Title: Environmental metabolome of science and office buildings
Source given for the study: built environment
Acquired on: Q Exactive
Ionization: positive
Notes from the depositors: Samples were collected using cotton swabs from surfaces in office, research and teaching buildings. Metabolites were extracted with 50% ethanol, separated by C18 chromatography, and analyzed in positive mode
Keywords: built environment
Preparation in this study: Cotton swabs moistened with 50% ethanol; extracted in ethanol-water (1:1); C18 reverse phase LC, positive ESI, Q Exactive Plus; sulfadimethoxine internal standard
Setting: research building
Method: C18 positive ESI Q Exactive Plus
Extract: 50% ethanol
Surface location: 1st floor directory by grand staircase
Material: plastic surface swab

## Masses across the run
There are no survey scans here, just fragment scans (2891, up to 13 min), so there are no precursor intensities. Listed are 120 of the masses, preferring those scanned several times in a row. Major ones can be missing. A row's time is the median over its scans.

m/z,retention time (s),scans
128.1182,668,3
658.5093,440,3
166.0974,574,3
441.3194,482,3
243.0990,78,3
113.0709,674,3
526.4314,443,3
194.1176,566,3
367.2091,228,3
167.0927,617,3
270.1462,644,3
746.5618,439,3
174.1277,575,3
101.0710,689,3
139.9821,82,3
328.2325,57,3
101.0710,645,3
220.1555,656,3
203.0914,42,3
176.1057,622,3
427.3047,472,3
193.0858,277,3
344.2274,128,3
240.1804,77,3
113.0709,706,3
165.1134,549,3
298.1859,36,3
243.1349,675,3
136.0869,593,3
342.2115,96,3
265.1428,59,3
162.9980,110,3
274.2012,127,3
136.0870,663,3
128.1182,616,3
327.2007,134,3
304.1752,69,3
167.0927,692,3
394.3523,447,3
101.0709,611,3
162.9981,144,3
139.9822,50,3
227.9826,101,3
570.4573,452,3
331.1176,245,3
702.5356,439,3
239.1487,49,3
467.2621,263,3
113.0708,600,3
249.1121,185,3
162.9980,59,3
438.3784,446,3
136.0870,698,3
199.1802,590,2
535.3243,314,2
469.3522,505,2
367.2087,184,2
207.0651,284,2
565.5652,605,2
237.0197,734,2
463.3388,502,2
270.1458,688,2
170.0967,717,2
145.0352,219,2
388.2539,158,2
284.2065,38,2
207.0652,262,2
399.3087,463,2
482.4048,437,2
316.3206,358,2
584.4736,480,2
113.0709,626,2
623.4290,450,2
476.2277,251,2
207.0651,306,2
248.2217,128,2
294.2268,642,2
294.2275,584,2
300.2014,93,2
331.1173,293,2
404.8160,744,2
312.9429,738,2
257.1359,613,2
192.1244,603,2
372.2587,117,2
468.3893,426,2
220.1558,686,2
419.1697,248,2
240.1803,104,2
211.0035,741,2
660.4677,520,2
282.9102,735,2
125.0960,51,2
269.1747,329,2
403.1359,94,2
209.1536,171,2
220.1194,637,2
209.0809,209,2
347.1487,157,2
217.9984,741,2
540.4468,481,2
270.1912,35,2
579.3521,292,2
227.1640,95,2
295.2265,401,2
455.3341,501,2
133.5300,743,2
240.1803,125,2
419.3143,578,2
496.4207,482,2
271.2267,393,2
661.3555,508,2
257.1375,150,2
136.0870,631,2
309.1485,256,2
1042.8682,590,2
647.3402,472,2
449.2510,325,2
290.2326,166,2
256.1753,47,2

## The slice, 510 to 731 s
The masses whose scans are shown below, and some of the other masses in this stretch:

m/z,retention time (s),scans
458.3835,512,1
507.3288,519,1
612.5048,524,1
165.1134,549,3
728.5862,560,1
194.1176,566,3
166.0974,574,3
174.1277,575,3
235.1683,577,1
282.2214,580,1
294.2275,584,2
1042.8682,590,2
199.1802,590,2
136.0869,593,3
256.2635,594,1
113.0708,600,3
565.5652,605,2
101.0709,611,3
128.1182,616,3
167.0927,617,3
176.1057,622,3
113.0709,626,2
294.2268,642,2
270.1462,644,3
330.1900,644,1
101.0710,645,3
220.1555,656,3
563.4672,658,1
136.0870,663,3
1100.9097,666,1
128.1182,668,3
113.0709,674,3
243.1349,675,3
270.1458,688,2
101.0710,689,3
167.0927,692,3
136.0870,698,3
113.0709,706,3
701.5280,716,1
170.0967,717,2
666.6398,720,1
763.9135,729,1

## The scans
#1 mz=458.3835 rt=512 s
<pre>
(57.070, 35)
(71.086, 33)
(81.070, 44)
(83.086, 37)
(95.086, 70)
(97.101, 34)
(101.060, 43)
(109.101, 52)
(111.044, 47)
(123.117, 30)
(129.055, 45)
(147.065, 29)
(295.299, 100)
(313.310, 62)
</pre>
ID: The ion is C26H52NO5+.
Peaks:
  m/z 313.310 C20H41O2+
  m/z 295.299 C20H39O+
  m/z 147.065 C6H11O4+
  m/z 129.055 C6H9O3+
  m/z 123.117 C9H15+
  m/z 111.044 C6H7O2+
  m/z 109.101 C8H13+
  m/z 101.060 C5H9O2+
  m/z 97.101 C7H13+
  m/z 95.086 C7H11+
  m/z 83.086 C6H11+
  m/z 81.070 C6H9+
  m/z 71.086 C5H11+
  m/z 57.070 C4H9+

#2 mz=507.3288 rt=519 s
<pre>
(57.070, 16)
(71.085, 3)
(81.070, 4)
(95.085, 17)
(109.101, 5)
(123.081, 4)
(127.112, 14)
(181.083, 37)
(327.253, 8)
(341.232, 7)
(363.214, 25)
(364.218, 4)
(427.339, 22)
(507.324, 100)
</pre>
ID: By mass alone: 127.112 C8H15O+, 109.101 C8H13+, 95.085 C7H11+, 81.070 C6H9+, 71.085 C5H11+, 57.070 C4H9+. Ranked ion formulas (unconfirmed): C27H48NaO7+ 0.22.

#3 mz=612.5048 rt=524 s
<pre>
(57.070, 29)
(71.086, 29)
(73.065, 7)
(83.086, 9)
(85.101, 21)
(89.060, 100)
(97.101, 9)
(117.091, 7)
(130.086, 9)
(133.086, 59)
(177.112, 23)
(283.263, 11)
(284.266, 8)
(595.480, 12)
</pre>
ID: Ion C32H70NO9+, likely [M+NH4]+ of C32H66O9; structure open.
Peaks:
  m/z 283.263 C18H35O2+
  m/z 117.091 C6H13O2+
  m/z 97.101 C7H13+
  m/z 85.101 C6H13+
  m/z 83.086 C6H11+
  m/z 73.065 C4H9O+
  m/z 71.086 C5H11+
  m/z 57.070 C4H9+
Chance of each structure for C32H66O9 [M+NH4]+:
  CCCCCCCCCCCCCCCCOCCOCCOCCOCCOCCOCCOCCOCCO, p=0.43
  none of these, p=0.57

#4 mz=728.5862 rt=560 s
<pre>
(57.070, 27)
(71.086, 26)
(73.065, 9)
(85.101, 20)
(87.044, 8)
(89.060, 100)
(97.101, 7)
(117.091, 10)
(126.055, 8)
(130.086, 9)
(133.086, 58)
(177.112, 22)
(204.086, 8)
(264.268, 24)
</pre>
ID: The ion is C38H82NO11+.
Peaks:
  m/z 264.268 C18H34N+
  m/z 204.086 C8H14NO5+
  m/z 117.091 C6H13O2+
  m/z 97.101 C7H13+
  m/z 87.044 C4H7O2+
  m/z 85.101 C6H13+
  m/z 73.065 C4H9O+
  m/z 71.086 C5H11+
  m/z 57.070 C4H9+

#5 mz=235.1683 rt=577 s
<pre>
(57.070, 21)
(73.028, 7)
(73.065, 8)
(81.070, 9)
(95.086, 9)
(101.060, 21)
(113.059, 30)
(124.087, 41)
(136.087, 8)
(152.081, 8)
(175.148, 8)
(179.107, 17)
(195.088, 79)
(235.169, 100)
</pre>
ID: Ion formula probably C15H23O2+.

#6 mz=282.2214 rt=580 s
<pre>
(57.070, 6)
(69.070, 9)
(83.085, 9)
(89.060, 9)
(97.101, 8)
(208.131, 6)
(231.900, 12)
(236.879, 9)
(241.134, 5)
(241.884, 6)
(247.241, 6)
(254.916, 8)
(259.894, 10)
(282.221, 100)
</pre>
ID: Ion formula probably C20H28N+. This spectrum alone may not be enough to confirm it.

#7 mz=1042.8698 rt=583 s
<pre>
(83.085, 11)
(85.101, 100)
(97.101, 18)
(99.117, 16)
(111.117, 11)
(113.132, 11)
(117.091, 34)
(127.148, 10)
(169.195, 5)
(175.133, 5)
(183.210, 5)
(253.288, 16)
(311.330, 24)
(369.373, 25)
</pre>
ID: Ion C57H120NO14+, likely [M+NH4]+ of C57H116O14; structure open.
Peaks:
  m/z 369.373 C24H49O2+
  m/z 311.330 C21H43O+
  m/z 253.288 C18H37+
  m/z 183.210 C13H27+
  m/z 175.133 C9H19O3+
  m/z 169.195 C12H25+
  m/z 127.148 C9H19+
  m/z 117.091 C6H13O2+
  m/z 113.132 C8H17+
  m/z 111.117 C8H15+
  m/z 99.117 C7H15+
  m/z 97.101 C7H13+
  m/z 85.101 C6H13+
  m/z 83.085 C6H11+
Chance of each structure for C57H116O14 [M+NH4]+:
  CCCCCCCCCCCCCCCCCCOCC(C)OCC(C)OCC(C)OCC(C)OCC(C)OCC(C)OCC(C)OCC(C)OCC(C)OCC(C)OCC(C)OCC(C)OCC(C)O (in silico), p=0.18
  none of these, p=0.82

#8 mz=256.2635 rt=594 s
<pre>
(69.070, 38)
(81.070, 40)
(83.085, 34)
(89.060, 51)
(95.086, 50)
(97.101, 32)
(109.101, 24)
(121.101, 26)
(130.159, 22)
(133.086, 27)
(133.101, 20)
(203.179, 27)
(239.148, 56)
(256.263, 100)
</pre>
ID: Ion formula probably C16H34NO+. This spectrum alone may not be enough to confirm it.
Peaks:
  m/z 256.263 C16H34NO+ precursor
  m/z 130.159 C8H20N+
  m/z 121.101 C9H13+
  m/z 109.101 C8H13+
  m/z 97.101 C7H13+
  m/z 95.086 C7H11+
  m/z 83.085 C6H11+
  m/z 81.070 C6H9+
  m/z 69.070 C5H9+
Chance of each structure for C16H33NO [M+H]+:
  Palmitamide, CCCCCCCCCCCCCCCC(N)=O, p=0.23
  none of these, p=0.77

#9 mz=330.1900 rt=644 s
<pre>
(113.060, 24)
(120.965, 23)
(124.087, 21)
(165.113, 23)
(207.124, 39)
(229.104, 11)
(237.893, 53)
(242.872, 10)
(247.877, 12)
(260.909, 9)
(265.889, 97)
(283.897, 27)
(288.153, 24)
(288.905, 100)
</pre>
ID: By mass alone: 165.113 C8H13N4+, 124.087 C6H10N3+, 113.060 C6H9O2+.

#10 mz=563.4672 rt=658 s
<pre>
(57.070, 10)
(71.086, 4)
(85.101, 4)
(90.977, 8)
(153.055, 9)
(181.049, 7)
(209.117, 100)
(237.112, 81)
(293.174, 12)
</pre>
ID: The ion is C35H63O5+.
Peaks:
  m/z 293.174 C17H25O4+
  m/z 237.112 C13H17O4+
  m/z 209.117 C12H17O3+
  m/z 181.049 C9H9O4+
  m/z 153.055 C8H9O3+
  m/z 85.101 C6H13+
  m/z 71.086 C5H11+
  m/z 57.070 C4H9+

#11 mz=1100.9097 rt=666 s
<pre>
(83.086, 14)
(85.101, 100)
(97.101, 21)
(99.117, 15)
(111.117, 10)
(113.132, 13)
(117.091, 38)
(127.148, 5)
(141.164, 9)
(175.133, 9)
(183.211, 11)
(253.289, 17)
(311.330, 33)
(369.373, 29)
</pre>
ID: By mass alone: 141.164 C10H21+, 117.091 C6H13O2+, 113.132 C8H17+, 111.117 C8H15+, 99.117 C7H15+, 97.101 C7H13+, 85.101 C6H13+, 83.086 C6H11+.

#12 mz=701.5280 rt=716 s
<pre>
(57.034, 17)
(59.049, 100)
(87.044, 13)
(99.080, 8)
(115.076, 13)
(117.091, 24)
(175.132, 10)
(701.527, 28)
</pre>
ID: By mass alone: 117.091 C6H13O2+, 115.076 C6H11O2+, 99.080 C6H11O+, 87.044 C4H7O2+, 59.049 C3H7O+, 57.034 C3H5O+.

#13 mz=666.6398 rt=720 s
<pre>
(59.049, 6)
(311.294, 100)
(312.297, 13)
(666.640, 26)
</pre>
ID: Ion formula probably C42H84NO4+.
Peaks:
  m/z 666.640 C42H84NO4+ precursor
  m/z 311.294 C20H39O2+
  m/z 59.049 C3H7O+

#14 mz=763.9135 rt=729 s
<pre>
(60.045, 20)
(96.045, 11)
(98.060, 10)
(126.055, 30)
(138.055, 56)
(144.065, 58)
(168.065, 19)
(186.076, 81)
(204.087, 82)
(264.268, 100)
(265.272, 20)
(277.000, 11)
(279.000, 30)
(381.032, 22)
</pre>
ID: By mass alone: 168.065 C8H10NO3+, 144.065 C6H10NO3+, 138.055 C7H8NO2+, 126.055 C6H8NO2+, 98.060 C5H8NO+, 96.045 C5H6NO+, 60.045 C2H6NO+.

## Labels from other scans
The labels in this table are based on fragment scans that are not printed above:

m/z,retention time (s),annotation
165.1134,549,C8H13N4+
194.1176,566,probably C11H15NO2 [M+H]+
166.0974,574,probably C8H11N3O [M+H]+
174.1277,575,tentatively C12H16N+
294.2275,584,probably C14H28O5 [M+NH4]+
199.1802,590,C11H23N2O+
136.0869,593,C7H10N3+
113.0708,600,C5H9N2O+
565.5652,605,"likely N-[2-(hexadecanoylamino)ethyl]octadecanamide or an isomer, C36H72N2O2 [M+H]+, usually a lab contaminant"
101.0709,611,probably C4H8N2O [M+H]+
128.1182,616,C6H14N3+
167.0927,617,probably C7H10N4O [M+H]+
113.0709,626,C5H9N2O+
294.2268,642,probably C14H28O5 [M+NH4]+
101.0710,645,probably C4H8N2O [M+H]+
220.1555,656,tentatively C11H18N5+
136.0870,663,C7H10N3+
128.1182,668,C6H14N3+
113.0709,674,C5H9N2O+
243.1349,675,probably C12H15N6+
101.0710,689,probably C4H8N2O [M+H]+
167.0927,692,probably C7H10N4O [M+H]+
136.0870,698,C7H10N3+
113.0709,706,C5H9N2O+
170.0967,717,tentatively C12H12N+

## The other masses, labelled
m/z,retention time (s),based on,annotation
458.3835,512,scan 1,C26H52NO5+
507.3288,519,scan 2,unlabelled
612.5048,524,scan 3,"probably C32H66O9 [M+NH4]+, in a PEG-type series, so probably a contaminant"
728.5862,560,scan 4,C38H82NO11+
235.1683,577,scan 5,tentatively C15H23O2+
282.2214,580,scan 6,tentatively C20H28N+
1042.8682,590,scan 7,probably C57H116O14 [M+NH4]+
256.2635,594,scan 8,tentatively C16H34NO+
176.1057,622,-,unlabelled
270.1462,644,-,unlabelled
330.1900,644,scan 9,unlabelled
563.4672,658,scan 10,C35H63O5+
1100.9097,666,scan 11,unlabelled
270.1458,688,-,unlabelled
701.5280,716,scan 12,unlabelled
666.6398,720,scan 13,tentatively C42H84NO4+
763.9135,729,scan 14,unlabelled